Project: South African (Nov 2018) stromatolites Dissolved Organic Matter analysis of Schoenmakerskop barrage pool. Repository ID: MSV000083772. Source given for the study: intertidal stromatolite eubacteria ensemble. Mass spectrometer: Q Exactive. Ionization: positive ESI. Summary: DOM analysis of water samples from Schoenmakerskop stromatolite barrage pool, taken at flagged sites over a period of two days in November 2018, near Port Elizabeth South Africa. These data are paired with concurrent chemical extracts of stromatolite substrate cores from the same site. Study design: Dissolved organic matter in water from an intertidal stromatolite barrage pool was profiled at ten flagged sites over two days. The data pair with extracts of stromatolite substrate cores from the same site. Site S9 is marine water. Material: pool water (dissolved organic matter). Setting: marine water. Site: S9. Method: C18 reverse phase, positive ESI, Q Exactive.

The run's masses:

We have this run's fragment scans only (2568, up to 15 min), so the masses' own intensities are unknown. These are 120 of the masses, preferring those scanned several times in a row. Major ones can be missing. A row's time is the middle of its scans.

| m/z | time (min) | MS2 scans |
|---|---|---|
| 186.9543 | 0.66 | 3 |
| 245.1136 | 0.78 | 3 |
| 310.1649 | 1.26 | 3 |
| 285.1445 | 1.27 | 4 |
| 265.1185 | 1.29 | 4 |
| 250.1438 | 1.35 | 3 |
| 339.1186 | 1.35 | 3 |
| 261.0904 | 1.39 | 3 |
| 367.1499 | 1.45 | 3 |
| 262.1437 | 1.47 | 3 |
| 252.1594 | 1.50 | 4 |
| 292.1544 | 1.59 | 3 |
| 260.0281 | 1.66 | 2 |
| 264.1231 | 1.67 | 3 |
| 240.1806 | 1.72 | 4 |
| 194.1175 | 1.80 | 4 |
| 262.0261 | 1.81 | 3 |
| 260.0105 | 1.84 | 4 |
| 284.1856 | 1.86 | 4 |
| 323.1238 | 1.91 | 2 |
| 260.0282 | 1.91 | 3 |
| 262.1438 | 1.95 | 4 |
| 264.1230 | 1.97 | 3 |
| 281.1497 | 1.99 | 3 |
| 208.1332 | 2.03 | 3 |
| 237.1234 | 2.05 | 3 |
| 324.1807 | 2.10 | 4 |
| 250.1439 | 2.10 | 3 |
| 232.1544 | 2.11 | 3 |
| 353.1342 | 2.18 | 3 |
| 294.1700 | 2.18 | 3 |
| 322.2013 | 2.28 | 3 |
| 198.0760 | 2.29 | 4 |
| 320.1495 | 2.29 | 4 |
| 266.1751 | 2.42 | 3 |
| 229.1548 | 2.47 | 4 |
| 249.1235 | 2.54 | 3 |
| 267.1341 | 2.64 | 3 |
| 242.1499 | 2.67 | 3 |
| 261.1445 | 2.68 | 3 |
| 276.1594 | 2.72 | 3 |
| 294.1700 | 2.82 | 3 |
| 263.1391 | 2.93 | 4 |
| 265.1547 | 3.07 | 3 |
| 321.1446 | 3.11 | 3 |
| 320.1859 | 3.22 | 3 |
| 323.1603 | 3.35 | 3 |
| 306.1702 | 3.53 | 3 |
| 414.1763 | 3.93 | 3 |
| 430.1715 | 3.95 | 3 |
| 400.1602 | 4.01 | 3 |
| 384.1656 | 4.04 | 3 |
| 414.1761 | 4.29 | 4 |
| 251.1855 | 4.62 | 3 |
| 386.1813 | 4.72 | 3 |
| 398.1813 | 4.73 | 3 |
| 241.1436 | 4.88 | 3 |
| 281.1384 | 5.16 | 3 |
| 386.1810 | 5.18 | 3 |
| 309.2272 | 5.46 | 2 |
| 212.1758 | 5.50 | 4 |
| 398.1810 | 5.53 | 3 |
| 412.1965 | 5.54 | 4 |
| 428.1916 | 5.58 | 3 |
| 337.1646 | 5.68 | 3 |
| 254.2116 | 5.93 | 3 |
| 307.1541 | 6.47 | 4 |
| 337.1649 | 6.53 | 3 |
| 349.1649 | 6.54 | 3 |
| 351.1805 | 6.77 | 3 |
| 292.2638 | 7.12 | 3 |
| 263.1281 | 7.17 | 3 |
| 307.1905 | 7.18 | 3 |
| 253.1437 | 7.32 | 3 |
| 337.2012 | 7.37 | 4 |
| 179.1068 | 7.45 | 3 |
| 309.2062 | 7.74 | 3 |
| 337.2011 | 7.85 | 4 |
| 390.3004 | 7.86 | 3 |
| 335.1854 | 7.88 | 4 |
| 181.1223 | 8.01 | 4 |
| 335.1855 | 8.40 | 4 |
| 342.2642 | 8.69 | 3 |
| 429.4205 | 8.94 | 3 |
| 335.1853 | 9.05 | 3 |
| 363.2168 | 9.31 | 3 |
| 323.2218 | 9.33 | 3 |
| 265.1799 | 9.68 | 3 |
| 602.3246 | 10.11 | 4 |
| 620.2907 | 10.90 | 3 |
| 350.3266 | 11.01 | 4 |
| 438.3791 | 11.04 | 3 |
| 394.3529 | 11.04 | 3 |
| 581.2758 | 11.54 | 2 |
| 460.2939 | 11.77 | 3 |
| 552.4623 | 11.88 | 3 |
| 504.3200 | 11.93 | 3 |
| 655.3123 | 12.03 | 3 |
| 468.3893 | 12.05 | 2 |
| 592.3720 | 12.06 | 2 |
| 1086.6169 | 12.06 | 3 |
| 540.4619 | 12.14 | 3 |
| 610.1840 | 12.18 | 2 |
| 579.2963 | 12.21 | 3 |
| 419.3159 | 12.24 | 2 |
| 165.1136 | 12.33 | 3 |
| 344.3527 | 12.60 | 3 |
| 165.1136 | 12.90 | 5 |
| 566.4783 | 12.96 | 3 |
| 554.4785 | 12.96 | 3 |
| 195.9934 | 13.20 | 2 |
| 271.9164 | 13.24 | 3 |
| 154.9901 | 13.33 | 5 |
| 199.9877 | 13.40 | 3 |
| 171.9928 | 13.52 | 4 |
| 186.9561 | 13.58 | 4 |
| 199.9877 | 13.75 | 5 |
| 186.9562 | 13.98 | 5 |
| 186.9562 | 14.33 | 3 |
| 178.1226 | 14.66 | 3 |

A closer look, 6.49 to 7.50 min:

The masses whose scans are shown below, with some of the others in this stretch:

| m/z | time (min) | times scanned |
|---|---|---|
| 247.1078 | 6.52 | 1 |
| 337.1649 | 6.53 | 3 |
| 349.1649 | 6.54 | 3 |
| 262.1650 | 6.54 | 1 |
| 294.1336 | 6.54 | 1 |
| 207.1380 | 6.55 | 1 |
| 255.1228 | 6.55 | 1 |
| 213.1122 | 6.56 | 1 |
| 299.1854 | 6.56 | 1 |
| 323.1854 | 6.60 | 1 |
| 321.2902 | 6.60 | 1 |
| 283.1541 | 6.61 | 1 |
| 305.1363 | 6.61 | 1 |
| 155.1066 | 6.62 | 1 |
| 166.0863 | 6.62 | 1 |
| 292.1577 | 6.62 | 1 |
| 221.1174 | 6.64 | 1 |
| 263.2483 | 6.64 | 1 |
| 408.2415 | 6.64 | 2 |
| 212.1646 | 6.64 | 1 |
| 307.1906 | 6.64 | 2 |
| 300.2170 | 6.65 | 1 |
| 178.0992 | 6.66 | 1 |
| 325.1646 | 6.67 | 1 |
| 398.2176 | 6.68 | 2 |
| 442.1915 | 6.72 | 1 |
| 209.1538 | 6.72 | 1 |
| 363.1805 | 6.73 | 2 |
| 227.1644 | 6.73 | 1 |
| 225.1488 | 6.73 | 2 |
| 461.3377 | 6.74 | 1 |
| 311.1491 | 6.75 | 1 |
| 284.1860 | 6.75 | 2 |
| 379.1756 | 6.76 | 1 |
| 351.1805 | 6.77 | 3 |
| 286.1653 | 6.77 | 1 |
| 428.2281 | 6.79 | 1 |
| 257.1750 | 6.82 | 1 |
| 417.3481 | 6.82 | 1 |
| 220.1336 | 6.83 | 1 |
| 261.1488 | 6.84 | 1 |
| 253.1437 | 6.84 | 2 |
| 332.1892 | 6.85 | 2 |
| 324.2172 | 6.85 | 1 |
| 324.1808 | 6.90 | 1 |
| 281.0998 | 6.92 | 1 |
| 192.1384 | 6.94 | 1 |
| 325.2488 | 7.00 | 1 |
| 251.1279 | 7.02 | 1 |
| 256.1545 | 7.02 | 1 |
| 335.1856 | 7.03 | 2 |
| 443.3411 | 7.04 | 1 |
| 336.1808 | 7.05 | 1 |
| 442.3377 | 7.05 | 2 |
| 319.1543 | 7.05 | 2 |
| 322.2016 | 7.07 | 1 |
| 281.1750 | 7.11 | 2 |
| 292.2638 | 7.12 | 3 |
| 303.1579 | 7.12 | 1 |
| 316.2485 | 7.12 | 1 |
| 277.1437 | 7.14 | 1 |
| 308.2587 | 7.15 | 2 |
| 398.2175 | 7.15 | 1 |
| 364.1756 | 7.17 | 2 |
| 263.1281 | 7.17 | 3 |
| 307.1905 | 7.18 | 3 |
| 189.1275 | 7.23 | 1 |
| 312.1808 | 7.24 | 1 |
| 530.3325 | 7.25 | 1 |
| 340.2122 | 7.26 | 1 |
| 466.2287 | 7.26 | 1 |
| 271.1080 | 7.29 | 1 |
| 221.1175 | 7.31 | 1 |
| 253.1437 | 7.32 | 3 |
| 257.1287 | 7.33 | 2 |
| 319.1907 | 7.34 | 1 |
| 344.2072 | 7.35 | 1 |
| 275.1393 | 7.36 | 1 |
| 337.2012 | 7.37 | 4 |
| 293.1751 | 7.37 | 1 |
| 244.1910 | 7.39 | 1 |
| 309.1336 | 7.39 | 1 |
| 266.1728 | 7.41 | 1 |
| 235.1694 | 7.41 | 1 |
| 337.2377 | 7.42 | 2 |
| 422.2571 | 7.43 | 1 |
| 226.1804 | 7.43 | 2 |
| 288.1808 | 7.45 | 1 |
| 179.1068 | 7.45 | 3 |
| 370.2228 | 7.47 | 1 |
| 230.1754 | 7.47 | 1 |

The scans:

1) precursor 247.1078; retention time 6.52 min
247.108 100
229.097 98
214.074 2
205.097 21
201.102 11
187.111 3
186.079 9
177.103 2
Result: C13H15N2O3+; most likely C13H14N2O3 as [M+H]+. No structure assigned. Estimated probability 0.98.
Peak formulas, by exact mass:
  m/z 247.108 C13H15N2O3+ precursor
  m/z 229.097 C13H13N2O2+ loss of H2O
  m/z 205.097 C11H13N2O2+ loss of C2H2O
  m/z 201.102 C12H13N2O+ loss of CH2O2

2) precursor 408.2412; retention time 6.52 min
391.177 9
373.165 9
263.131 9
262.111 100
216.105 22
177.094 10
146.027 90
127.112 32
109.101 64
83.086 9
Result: C19H38NO6S+; most likely C19H37NO6S as [M+H]+. No structure assigned. Estimated probability 0.82.
Peak formulas, by exact mass:
  m/z 263.131 C12H23O4S+
  m/z 262.111 C11H20NO4S+
  m/z 216.105 C10H18NO2S+
  m/z 177.094 C8H17O2S+
  m/z 146.027 C5H8NO2S+
  m/z 127.112 C8H15O+
  m/z 109.101 C8H13+
  m/z 83.086 C6H11+

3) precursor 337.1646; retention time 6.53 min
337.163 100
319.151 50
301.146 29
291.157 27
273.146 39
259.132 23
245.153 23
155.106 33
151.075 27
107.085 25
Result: Composition C18H25O6+; not identified further. Estimated probability 1.00.
Peak formulas, by exact mass:
  m/z 337.163 C18H25O6+ precursor
  m/z 259.132 C16H19O3+ loss of C2H6O3
  m/z 245.153 C16H21O2+ loss of C2H4O4
  m/z 155.106 C9H15O2+
  m/z 151.075 C9H11O2+
  m/z 107.085 C8H11+

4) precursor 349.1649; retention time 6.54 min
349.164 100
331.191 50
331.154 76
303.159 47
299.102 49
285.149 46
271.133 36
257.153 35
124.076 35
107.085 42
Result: C19H25O6+; most likely C19H24O6 as [M+H]+. No structure assigned. Estimated probability 0.85.
Peak formulas, by exact mass:
  m/z 349.164 C19H25O6+ precursor
  m/z 331.154 C19H23O5+ loss of H2O
  m/z 303.159 C18H23O4+ loss of CH2O2
  m/z 285.149 C18H21O3+ loss of CH2O2 + H2O
  m/z 271.133 C17H19O3+ loss of C2H6O3
  m/z 257.153 C17H21O2+ loss of C2H4O4
  m/z 107.085 C8H11+

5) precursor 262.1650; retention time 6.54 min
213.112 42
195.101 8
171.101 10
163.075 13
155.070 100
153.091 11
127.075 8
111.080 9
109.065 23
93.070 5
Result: C12H24NO5+; most likely C12H20O5 as [M+NH4]+. No structure assigned. Some main peaks are unassigned, so the spectrum may be mixed.

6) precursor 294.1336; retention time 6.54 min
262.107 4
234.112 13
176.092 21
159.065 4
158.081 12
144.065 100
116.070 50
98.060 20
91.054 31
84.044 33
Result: Composition C15H20NO5+; not identified further. Estimated probability 1.00. Class: Carboxylic acids and derivatives.
Peak formulas, by exact mass:
  m/z 262.107 C14H16NO4+ loss of CH4O
  m/z 234.112 C13H16NO3+ loss of C2H4O2
  m/z 176.092 C7H14NO4+
  m/z 158.081 C7H12NO3+
  m/z 144.065 C6H10NO3+
  m/z 116.070 C5H10NO2+
  m/z 98.060 C5H8NO+
  m/z 91.054 C7H7+
  m/z 84.044 C4H6NO+

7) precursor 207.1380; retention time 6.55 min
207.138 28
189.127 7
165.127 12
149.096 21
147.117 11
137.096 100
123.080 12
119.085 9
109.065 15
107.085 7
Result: Composition C13H19O2+; not identified further. Estimated probability 1.00.
Peak formulas, by exact mass:
  m/z 207.138 C13H19O2+ precursor
  m/z 189.127 C13H17O+ loss of H2O
  m/z 165.127 C11H17O+ loss of C2H2O
  m/z 149.096 C10H13O+ loss of C3H6O
  m/z 147.117 C11H15+ loss of C2H4O2
  m/z 137.096 C9H13O+ loss of C4H6O
  m/z 123.080 C8H11O+ loss of C5H8O
  m/z 119.085 C9H11+ loss of C4H8O2
  m/z 109.065 C7H9O+ loss of C6H10O
  m/z 107.085 C8H11+

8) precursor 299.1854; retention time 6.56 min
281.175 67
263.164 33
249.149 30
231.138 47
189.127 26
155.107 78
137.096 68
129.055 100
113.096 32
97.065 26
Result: Composition C16H27O5+; not identified further. Estimated probability 1.00.
Peak formulas, by exact mass:
  m/z 281.175 C16H25O4+ loss of H2O
  m/z 263.164 C16H23O3+ loss of 2 H2O
  m/z 249.149 C15H21O3+
  m/z 231.138 C15H19O2+
  m/z 189.127 C13H17O+
  m/z 155.107 C9H15O2+
  m/z 137.096 C9H13O+
  m/z 129.055 C6H9O3+
  m/z 113.096 C7H13O+
  m/z 97.065 C6H9O+

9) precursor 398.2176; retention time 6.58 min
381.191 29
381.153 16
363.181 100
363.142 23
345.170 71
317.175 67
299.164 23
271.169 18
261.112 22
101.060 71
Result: C20H32NO7+; most likely C20H28O7 as [M+NH4]+. No structure assigned. Estimated probability 0.98.
Peak formulas, by exact mass:
  m/z 381.191 C20H29O7+ loss of NH3
  m/z 363.181 C20H27O6+ loss of H2O + NH3
  m/z 345.170 C20H25O5+ loss of 2 H2O + NH3
  m/z 317.175 C19H25O4+
  m/z 299.164 C19H23O3+
  m/z 271.169 C18H23O2+
  m/z 101.060 C5H9O2+

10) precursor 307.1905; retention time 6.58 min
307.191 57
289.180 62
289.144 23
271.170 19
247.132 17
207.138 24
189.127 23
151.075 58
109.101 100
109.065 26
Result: Composition C18H27O4+; not identified further. Estimated probability 0.99.
Peak formulas, by exact mass:
  m/z 307.191 C18H27O4+ precursor
  m/z 289.180 C18H25O3+ loss of H2O
  m/z 271.170 C18H23O2+ loss of 2 H2O
  m/z 247.132 C15H19O3+ loss of C3H8O
  m/z 207.138 C13H19O2+
  m/z 189.127 C13H17O+
  m/z 151.075 C9H11O2+
  m/z 109.101 C8H13+
  m/z 109.065 C7H9O+

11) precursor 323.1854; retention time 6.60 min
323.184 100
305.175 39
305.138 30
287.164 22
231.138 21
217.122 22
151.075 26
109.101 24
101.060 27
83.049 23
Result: Composition C18H27O5+; not identified further. Estimated probability 0.97.
Peak formulas, by exact mass:
  m/z 323.184 C18H27O5+ precursor
  m/z 305.175 C18H25O4+ loss of H2O
  m/z 287.164 C18H23O3+ loss of 2 H2O
  m/z 231.138 C15H19O2+ loss of C3H8O3
  m/z 217.122 C14H17O2+
  m/z 151.075 C9H11O2+
  m/z 109.101 C8H13+
  m/z 101.060 C5H9O2+
  m/z 83.049 C5H7O+

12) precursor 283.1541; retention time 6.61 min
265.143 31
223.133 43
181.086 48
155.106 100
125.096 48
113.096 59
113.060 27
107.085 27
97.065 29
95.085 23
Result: Composition C15H23O5+; not identified further. Estimated probability 1.00.
Peak formulas, by exact mass:
  m/z 265.143 C15H21O4+ loss of H2O
  m/z 223.133 C13H19O3+ loss of C2H4O2
  m/z 181.086 C10H13O3+
  m/z 155.106 C9H15O2+
  m/z 125.096 C8H13O+
  m/z 113.096 C7H13O+
  m/z 113.060 C6H9O2+
  m/z 107.085 C8H11+
  m/z 97.065 C6H9O+
  m/z 95.085 C7H11+

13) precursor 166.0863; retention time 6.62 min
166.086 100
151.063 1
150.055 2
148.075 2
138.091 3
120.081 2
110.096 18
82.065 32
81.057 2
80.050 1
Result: Composition C9H12NO2+; not identified further. Estimated probability 1.00.
Peak formulas, by exact mass:
  m/z 166.086 C9H12NO2+ precursor
  m/z 150.055 C8H8NO2+ loss of CH4
  m/z 148.075 C9H10NO+ loss of H2O
  m/z 138.091 C8H12NO+ loss of CO
  m/z 120.081 C8H10N+ loss of CH2O2
  m/z 110.096 C7H12N+ loss of C2O2
  m/z 82.065 C5H8N+ loss of C4H4O2

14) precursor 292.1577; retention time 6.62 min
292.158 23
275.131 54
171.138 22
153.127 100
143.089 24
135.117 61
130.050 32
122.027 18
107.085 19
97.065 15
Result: C13H26NO4S+; most likely C13H25NO4S as [M+H]+. No structure assigned. Estimated probability 0.99. Class: Carboxylic acids and derivatives.
Peak formulas, by exact mass:
  m/z 292.158 C13H26NO4S+ precursor
  m/z 275.131 C13H23O4S+ loss of NH3
  m/z 171.138 C10H19O2+
  m/z 153.127 C10H17O+
  m/z 143.089 C8H15S+
  m/z 135.117 C10H15+
  m/z 130.050 C5H8NO3+
  m/z 122.027 C3H8NO2S+
  m/z 107.085 C8H11+
  m/z 97.065 C6H9O+

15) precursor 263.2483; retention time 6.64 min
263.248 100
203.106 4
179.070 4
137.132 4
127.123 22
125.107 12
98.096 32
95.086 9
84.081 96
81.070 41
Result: Composition C17H31N2+; not identified further. Estimated probability 0.99.
Peak formulas, by exact mass:
  m/z 263.248 C17H31N2+ precursor
  m/z 137.132 C10H17+
  m/z 127.123 C7H15N2+
  m/z 125.107 C7H13N2+
  m/z 98.096 C6H12N+
  m/z 95.086 C7H11+
  m/z 84.081 C5H10N+
  m/z 81.070 C6H9+

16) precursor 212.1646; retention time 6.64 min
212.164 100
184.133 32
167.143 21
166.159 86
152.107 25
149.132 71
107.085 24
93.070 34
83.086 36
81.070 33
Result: Composition C12H22NO2+; not identified further. Estimated probability 1.00.
Peak formulas, by exact mass:
  m/z 212.164 C12H22NO2+ precursor
  m/z 184.133 C10H18NO2+ loss of C2H4
  m/z 167.143 C11H19O+ loss of CH3NO
  m/z 166.159 C11H20N+ loss of CH2O2
  m/z 152.107 C9H14NO+ loss of C3H8O
  m/z 149.132 C11H17+ loss of CH5NO2
  m/z 107.085 C8H11+
  m/z 93.070 C7H9+
  m/z 83.086 C6H11+
  m/z 81.070 C6H9+

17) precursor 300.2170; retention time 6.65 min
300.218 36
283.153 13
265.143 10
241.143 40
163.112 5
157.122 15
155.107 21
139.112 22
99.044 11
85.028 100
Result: Lipid: CAR 9:1 (C16H29NO4, [M+H]+).
Peak formulas, by exact mass:
  m/z 300.218 C16H30NO4+ precursor
  m/z 241.143 C13H21O4+ loss of C3H9N
  m/z 163.112 C11H15O+
  m/z 157.122 C9H17O2+
  m/z 155.107 C9H15O2+
  m/z 139.112 C9H15O+
  m/z 99.044 C5H7O2+
  m/z 85.028 C4H5O2+

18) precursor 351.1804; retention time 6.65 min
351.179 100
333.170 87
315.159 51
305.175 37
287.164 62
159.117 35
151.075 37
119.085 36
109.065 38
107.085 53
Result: C19H27O6+; most likely C19H26O6 as [M+H]+. No structure assigned. Estimated probability 0.87.
Peak formulas, by exact mass:
  m/z 351.179 C19H27O6+ precursor
  m/z 333.170 C19H25O5+ loss of H2O
  m/z 315.159 C19H23O4+ loss of 2 H2O
  m/z 305.175 C18H25O4+ loss of CH2O2
  m/z 287.164 C18H23O3+ loss of CH2O2 + H2O
  m/z 159.117 C12H15+
  m/z 151.075 C9H11O2+
  m/z 119.085 C9H11+
  m/z 109.065 C7H9O+
  m/z 107.085 C8H11+

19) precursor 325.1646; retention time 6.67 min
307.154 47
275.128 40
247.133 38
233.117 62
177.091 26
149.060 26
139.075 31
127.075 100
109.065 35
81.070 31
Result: C17H25O6+; most likely C17H24O6 as [M+H]+. No structure assigned. Estimated probability 0.85.
Peak formulas, by exact mass:
  m/z 307.154 C17H23O5+ loss of H2O
  m/z 275.128 C16H19O4+
  m/z 247.133 C15H19O3+ loss of C2H6O3
  m/z 233.117 C14H17O3+ loss of C3H8O3
  m/z 177.091 C11H13O2+
  m/z 149.060 C9H9O2+
  m/z 139.075 C8H11O2+
  m/z 127.075 C7H11O2+
  m/z 109.065 C7H9O+
  m/z 81.070 C6H9+

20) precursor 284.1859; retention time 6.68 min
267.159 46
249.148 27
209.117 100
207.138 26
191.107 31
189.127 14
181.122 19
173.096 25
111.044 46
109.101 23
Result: C15H26NO4+; most likely C15H22O4 as [M+NH4]+. No structure assigned. Estimated probability 1.00.
Peak formulas, by exact mass:
  m/z 267.159 C15H23O4+ loss of NH3
  m/z 249.148 C15H21O3+ loss of H2O + NH3
  m/z 209.117 C12H17O3+ loss of C3H9NO
  m/z 207.138 C13H19O2+ loss of C2H7NO2
  m/z 191.107 C12H15O2+
  m/z 189.127 C13H17O+
  m/z 181.122 C11H17O2+
  m/z 173.096 C12H13O+
  m/z 111.044 C6H7O2+
  m/z 109.101 C8H13+

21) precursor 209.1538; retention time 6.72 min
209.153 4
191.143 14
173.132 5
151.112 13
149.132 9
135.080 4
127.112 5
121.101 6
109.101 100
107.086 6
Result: Composition C13H21O2+; not identified further. Estimated probability 1.00.
Peak formulas, by exact mass:
  m/z 209.153 C13H21O2+ precursor
  m/z 191.143 C13H19O+ loss of H2O
  m/z 173.132 C13H17+ loss of 2 H2O
  m/z 151.112 C10H15O+ loss of C3H6O
  m/z 149.132 C11H17+ loss of C2H4O2
  m/z 127.112 C8H15O+ loss of C5H6O
  m/z 121.101 C9H13+ loss of C4H8O2
  m/z 109.101 C8H13+
  m/z 107.086 C8H11+

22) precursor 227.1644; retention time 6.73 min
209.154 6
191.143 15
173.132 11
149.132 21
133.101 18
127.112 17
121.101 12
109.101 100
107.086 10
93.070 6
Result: C13H23O3+; most likely C13H22O3 as [M+H]+. No structure assigned. Estimated probability 0.92.
Peak formulas, by exact mass:
  m/z 209.154 C13H21O2+ loss of H2O
  m/z 191.143 C13H19O+ loss of 2 H2O
  m/z 173.132 C13H17+ loss of 3 H2O
  m/z 149.132 C11H17+ loss of C2H6O3
  m/z 133.101 C10H13+
  m/z 127.112 C8H15O+
  m/z 121.101 C9H13+
  m/z 109.101 C8H13+
  m/z 107.086 C8H11+
  m/z 93.070 C7H9+

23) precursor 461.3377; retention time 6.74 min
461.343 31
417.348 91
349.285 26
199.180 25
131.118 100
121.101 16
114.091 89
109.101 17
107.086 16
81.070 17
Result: C27H45N2O4+; most likely C27H44N2O4 as [M+H]+. No structure assigned. Estimated probability 0.77.
Peak formulas, by exact mass:
  m/z 417.348 C26H45N2O2+ loss of CO2
  m/z 349.285 C21H37N2O2+
  m/z 199.180 C11H23N2O+
  m/z 131.118 C6H15N2O+
  m/z 121.101 C9H13+
  m/z 114.091 C6H12NO+
  m/z 109.101 C8H13+
  m/z 107.086 C8H11+
  m/z 81.070 C6H9+

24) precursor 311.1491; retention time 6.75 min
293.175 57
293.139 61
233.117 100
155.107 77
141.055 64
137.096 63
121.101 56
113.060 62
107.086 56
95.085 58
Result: C16H23O6+; most likely C16H22O6 as [M+H]+. No structure assigned. Estimated probability 0.83.
Peak formulas, by exact mass:
  m/z 293.139 C16H21O5+ loss of H2O
  m/z 233.117 C14H17O3+ loss of C2H6O3
  m/z 155.107 C9H15O2+
  m/z 141.055 C7H9O3+
  m/z 137.096 C9H13O+
  m/z 121.101 C9H13+
  m/z 113.060 C6H9O2+
  m/z 107.086 C8H11+
  m/z 95.085 C7H11+

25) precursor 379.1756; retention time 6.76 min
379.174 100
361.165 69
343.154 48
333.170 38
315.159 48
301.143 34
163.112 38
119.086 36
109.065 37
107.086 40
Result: Composition C20H27O7+; not identified further. Estimated probability 1.00.
Peak formulas, by exact mass:
  m/z 379.174 C20H27O7+ precursor
  m/z 361.165 C20H25O6+ loss of H2O
  m/z 343.154 C20H23O5+ loss of 2 H2O
  m/z 333.170 C19H25O5+ loss of CH2O2
  m/z 315.159 C19H23O4+ loss of CH2O2 + H2O
  m/z 301.143 C18H21O4+ loss of C2H6O3
  m/z 163.112 C11H15O+
  m/z 119.086 C9H11+
  m/z 109.065 C7H9O+
  m/z 107.086 C8H11+

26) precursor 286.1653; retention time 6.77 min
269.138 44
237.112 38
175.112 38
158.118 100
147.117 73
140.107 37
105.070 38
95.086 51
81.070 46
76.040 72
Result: Tentative composition C14H24NO5+. Estimated probability 0.84.
Peak formulas, by exact mass:
  m/z 269.138 C14H21O5+ loss of NH3
  m/z 237.112 C13H17O4+
  m/z 175.112 C12H15O+
  m/z 158.118 C8H16NO2+
  m/z 147.117 C11H15+
  m/z 105.070 C8H9+
  m/z 95.086 C7H11+
  m/z 81.070 C6H9+

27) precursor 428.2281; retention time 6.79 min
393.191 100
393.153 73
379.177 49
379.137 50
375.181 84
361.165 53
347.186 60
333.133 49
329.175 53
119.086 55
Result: C21H34NO8+; most likely C21H30O8 as [M+NH4]+. No structure assigned. Estimated probability 0.96.
Peak formulas, by exact mass:
  m/z 393.191 C21H29O7+ loss of H2O + NH3
  m/z 375.181 C21H27O6+ loss of 2 H2O + NH3
  m/z 361.165 C20H25O6+
  m/z 347.186 C20H27O5+
  m/z 333.133 C18H21O6+
  m/z 329.175 C20H25O4+
  m/z 119.086 C9H11+

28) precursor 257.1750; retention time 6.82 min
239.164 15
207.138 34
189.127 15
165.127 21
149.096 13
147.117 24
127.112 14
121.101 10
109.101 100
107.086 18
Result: C14H25O4+; most likely C14H24O4 as [M+H]+. No structure assigned. Estimated probability 0.92.
Peak formulas, by exact mass:
  m/z 239.164 C14H23O3+ loss of H2O
  m/z 207.138 C13H19O2+
  m/z 189.127 C13H17O+
  m/z 165.127 C11H17O+ loss of C3H8O3
  m/z 147.117 C11H15+
  m/z 127.112 C8H15O+
  m/z 121.101 C9H13+
  m/z 109.101 C8H13+
  m/z 107.086 C8H11+

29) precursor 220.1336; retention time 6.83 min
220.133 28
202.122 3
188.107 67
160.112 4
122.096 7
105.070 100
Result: C13H18NO2+; most likely C13H17NO2 as [M+H]+. No structure assigned. Estimated probability 0.75.
Peak formulas, by exact mass:
  m/z 220.133 C13H18NO2+ precursor
  m/z 188.107 C12H14NO+ loss of CH4O
  m/z 122.096 C8H12N+ loss of C5H6O2
  m/z 105.070 C8H9+

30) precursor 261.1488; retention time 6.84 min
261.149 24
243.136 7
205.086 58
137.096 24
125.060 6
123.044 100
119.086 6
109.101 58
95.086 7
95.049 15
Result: Composition C16H21O3+; not identified further. Estimated probability 0.99.
Peak formulas, by exact mass:
  m/z 261.149 C16H21O3+ precursor
  m/z 205.086 C12H13O3+ loss of C4H8
  m/z 137.096 C9H13O+
  m/z 125.060 C7H9O2+
  m/z 123.044 C7H7O2+
  m/z 119.086 C9H11+
  m/z 109.101 C8H13+
  m/z 95.086 C7H11+
  m/z 95.049 C6H7O+

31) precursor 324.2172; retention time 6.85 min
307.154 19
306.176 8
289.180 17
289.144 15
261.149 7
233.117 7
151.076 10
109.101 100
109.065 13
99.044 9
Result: C18H30NO4+; most likely C18H26O4 as [M+NH4]+. No structure assigned. Estimated probability 0.97.
Peak formulas, by exact mass:
  m/z 289.180 C18H25O3+ loss of H2O + NH3
  m/z 261.149 C16H21O3+
  m/z 151.076 C9H11O2+
  m/z 109.101 C8H13+
  m/z 109.065 C7H9O+
  m/z 99.044 C5H7O2+

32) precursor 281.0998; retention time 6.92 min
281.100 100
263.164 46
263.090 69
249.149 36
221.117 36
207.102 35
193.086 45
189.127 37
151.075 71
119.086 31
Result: C12H18NaO6+; most likely C12H18O6 as [M+Na]+. No structure assigned. Estimated probability 0.88.
Peak formulas, by exact mass:
  m/z 281.100 C12H18NaO6+ precursor
  m/z 263.090 C12H16NaO5+ loss of H2O
  m/z 207.102 C12H15O3+
  m/z 193.086 C11H13O3+
  m/z 151.075 C9H11O2+
  m/z 119.086 C9H11+

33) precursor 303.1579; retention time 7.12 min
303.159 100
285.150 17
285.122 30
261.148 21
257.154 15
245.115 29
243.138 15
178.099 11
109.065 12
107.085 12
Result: Composition C18H23O4+; not identified further. Estimated probability 0.95.
Peak formulas, by exact mass:
  m/z 303.159 C18H23O4+ precursor
  m/z 261.148 C16H21O3+ loss of C2H2O
  m/z 257.154 C17H21O2+ loss of CH2O2
  m/z 243.138 C16H19O2+ loss of C2H4O2
  m/z 178.099 C11H14O2+•
  m/z 109.065 C7H9O+
  m/z 107.085 C8H11+

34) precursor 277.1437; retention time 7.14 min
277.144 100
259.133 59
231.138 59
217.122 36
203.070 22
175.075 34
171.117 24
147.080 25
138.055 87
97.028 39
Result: Composition C16H21O4+; not identified further. Estimated probability 1.00.
Peak formulas, by exact mass:
  m/z 277.144 C16H21O4+ precursor
  m/z 259.133 C16H19O3+ loss of H2O
  m/z 231.138 C15H19O2+ loss of CH2O2
  m/z 217.122 C14H17O2+ loss of C2H4O2
  m/z 203.070 C12H11O3+ loss of C4H10O
  m/z 175.075 C11H11O2+
  m/z 171.117 C13H15+
  m/z 147.080 C10H11O+
  m/z 97.028 C5H5O2+

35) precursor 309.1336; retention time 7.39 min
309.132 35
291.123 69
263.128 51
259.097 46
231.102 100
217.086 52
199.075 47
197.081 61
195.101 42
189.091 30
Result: C16H21O6+; most likely C16H20O6 as [M+H]+. No structure assigned. Estimated probability 0.97. Class: Prenol lipids.
Peak formulas, by exact mass:
  m/z 309.132 C16H21O6+ precursor
  m/z 291.123 C16H19O5+ loss of H2O
  m/z 263.128 C15H19O4+ loss of CH2O2
  m/z 259.097 C15H15O4+
  m/z 231.102 C14H15O3+ loss of C2H6O3
  m/z 217.086 C13H13O3+ loss of C3H8O3
  m/z 199.075 C13H11O2+
  m/z 197.081 C10H13O4+
  m/z 195.101 C11H15O3+
  m/z 189.091 C12H13O2+

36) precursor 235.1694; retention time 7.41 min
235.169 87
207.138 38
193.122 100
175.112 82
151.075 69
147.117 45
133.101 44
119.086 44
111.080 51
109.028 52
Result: Composition C15H23O2+; not identified further. Estimated probability 1.00.
Peak formulas, by exact mass:
  m/z 235.169 C15H23O2+ precursor
  m/z 207.138 C13H19O2+ loss of C2H4
  m/z 193.122 C12H17O2+ loss of C3H6
  m/z 175.112 C12H15O+ loss of C3H8O
  m/z 151.075 C9H11O2+ loss of C6H12
  m/z 147.117 C11H15+ loss of C4H8O2
  m/z 133.101 C10H13+
  m/z 119.086 C9H11+
  m/z 111.080 C7H11O+
  m/z 109.028 C6H5O2+

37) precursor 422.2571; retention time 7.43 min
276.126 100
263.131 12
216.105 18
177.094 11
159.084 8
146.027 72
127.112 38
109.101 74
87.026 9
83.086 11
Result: C20H40NO6S+; most likely C20H39NO6S as [M+H]+. No structure assigned. Estimated probability 0.87. Class: Carboxylic acids and derivatives.
Peak formulas, by exact mass:
  m/z 276.126 C12H22NO4S+
  m/z 263.131 C12H23O4S+
  m/z 216.105 C10H18NO2S+
  m/z 177.094 C8H17O2S+
  m/z 159.084 C8H15OS+
  m/z 146.027 C5H8NO2S+
  m/z 127.112 C8H15O+
  m/z 109.101 C8H13+
  m/z 87.026 C4H7S+
  m/z 83.086 C6H11+

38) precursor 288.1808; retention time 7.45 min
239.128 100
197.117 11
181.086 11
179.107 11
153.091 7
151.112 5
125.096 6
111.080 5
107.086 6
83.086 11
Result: C14H26NO5+; most likely C14H22O5 as [M+NH4]+. No structure assigned. Estimated probability 0.99.
Peak formulas, by exact mass:
  m/z 239.128 C13H19O4+
  m/z 197.117 C11H17O3+ loss of C3H9NO2
  m/z 179.107 C11H15O2+
  m/z 153.091 C9H13O2+
  m/z 151.112 C10H15O+
  m/z 125.096 C8H13O+
  m/z 111.080 C7H11O+
  m/z 107.086 C8H11+
  m/z 83.086 C6H11+

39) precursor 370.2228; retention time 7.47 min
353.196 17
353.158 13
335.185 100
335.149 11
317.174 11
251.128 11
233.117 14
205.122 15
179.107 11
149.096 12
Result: C19H32NO6+; most likely C19H28O6 as [M+NH4]+. No structure assigned. Estimated probability 0.95.
Peak formulas, by exact mass:
  m/z 353.196 C19H29O6+ loss of NH3
  m/z 335.185 C19H27O5+ loss of H2O + NH3
  m/z 317.174 C19H25O4+ loss of 2 H2O + NH3
  m/z 251.128 C14H19O4+
  m/z 205.122 C13H17O2+
  m/z 179.107 C11H15O2+
  m/z 149.096 C10H13O+

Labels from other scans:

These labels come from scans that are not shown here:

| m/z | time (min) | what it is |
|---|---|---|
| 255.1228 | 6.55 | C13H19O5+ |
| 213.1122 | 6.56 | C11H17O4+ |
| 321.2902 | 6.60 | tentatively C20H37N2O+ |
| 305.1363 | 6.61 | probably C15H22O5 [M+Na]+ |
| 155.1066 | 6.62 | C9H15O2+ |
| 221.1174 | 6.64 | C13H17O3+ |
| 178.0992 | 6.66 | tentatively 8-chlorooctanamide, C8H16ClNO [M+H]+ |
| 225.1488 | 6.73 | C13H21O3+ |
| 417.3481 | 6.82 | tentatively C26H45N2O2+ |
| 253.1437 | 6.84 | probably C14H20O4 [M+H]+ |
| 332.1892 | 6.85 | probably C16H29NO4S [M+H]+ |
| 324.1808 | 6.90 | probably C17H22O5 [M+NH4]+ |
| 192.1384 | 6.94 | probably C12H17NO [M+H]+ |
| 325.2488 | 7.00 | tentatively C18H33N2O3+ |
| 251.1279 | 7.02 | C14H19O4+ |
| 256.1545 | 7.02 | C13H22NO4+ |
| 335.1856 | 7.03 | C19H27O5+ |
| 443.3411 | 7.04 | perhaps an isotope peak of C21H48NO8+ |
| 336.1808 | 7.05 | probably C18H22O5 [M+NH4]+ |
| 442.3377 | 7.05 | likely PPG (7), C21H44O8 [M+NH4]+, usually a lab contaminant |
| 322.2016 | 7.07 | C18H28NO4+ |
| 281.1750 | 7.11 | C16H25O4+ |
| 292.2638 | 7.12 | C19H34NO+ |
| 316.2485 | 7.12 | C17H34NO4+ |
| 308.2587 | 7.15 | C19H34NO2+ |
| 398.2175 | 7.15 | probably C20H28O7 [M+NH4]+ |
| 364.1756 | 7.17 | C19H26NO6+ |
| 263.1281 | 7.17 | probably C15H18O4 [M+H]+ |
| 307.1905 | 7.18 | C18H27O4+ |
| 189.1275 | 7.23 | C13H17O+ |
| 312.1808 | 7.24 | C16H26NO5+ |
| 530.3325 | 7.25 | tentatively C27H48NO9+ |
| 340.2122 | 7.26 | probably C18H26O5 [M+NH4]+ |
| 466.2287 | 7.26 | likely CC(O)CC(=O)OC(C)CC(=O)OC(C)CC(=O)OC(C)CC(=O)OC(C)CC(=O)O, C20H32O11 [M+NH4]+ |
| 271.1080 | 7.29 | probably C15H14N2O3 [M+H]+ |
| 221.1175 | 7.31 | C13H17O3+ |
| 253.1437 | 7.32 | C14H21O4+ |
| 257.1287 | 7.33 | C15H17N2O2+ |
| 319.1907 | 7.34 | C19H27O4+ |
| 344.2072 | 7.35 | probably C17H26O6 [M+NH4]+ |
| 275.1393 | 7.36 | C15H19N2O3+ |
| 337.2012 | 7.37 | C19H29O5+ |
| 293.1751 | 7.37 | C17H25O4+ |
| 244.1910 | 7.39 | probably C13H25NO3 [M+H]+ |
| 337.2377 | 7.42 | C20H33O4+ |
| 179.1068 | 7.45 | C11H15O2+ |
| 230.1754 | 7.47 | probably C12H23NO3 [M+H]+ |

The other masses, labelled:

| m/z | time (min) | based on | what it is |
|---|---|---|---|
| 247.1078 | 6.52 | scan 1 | probably C13H14N2O3 [M+H]+ |
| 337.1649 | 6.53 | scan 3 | C18H25O6+ |
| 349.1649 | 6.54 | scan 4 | probably C19H24O6 [M+H]+ |
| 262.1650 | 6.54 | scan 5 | probably C12H20O5 [M+NH4]+ (the spectrum may be mixed) |
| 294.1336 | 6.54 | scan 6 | C15H20NO5+ |
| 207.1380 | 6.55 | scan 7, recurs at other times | C13H19O2+ (perhaps background, or a peak's tail) |
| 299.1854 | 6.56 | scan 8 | C16H27O5+ |
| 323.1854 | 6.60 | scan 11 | C18H27O5+ |
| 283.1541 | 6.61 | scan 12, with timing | probably [M+H]+ of the molecule that gives 305.1363 (C15H22O5) |
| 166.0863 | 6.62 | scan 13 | C9H12NO2+ |
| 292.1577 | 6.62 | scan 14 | probably C13H25NO4S [M+H]+ |
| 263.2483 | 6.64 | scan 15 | C17H31N2+ |
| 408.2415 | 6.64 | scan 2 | probably C19H37NO6S [M+H]+ |
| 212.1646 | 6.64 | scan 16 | C12H22NO2+ |
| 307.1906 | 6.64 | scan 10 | C18H27O4+ |
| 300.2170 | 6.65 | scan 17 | CAR 9:1, C16H29NO4 [M+H]+ |
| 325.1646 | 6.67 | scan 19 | probably C17H24O6 [M+H]+ |
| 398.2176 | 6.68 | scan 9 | probably C20H28O7 [M+NH4]+ |
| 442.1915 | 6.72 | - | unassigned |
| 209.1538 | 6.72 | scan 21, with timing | probably [M+H-H2O]+ of the molecule that gives 227.1644 (C13H22O3) |
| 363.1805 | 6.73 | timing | probably [M+H-H2O]+ of the molecule that gives 398.2176 (C20H28O7) |
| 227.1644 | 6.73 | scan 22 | probably C13H22O3 [M+H]+ |
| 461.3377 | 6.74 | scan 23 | probably C27H44N2O4 [M+H]+ |
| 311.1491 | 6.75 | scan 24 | probably C16H22O6 [M+H]+ |
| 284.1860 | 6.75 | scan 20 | probably C15H22O4 [M+NH4]+ |
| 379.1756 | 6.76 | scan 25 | C20H27O7+ |
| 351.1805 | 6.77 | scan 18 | probably C19H26O6 [M+H]+ |
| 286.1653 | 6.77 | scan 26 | tentatively C14H24NO5+ |
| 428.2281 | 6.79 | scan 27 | probably C21H30O8 [M+NH4]+ |
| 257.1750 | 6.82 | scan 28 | probably C14H24O4 [M+H]+ |
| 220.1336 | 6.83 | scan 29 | probably C13H17NO2 [M+H]+ |
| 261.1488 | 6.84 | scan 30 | C16H21O3+ |
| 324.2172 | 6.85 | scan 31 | probably C18H26O4 [M+NH4]+ |
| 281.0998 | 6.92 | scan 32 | probably C12H18O6 [M+Na]+ |
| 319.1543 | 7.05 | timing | probably [M+H]+ of the molecule that gives 336.1808 (C18H22O5) |
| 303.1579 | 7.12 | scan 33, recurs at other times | C18H23O4+ (perhaps background, or a peak's tail) |
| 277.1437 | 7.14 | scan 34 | C16H21O4+ |
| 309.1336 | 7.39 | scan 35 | probably C16H20O6 [M+H]+ |
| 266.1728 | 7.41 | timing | probably [M+Na]+ of the molecule that gives 244.1910 (C13H25NO3) |
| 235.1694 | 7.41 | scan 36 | C15H23O2+ |
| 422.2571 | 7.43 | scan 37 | probably C20H39NO6S [M+H]+ |
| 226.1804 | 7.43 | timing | probably [M+H-H2O]+ of the molecule that gives 244.1910 (C13H25NO3) |
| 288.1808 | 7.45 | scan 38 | probably C14H22O5 [M+NH4]+ |
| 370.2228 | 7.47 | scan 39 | probably C19H28O6 [M+NH4]+ |

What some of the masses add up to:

- At 6.61 min, 2 masses probably come from one molecule, C15H22O5: 305.1363 [M+Na]+ and 283.1541 [M+H]+.
- At 6.68 min, 2 masses probably come from one molecule, C20H28O7: 398.2176 [M+NH4]+ and 363.1805 [M+H-H2O]+.
- At 6.73 min, 2 masses probably come from one molecule, C13H22O3: 227.1644 [M+H]+ and 209.1538 [M+H-H2O]+.
- At 7.05 min, 2 masses probably come from one molecule, C18H22O5: 336.1808 [M+NH4]+ and 319.1543 [M+H]+.
- At 7.39 min, 3 masses probably come from one molecule, C13H25NO3: 244.1910 [M+H]+, 266.1728 [M+Na]+ and 226.1804 [M+H-H2O]+.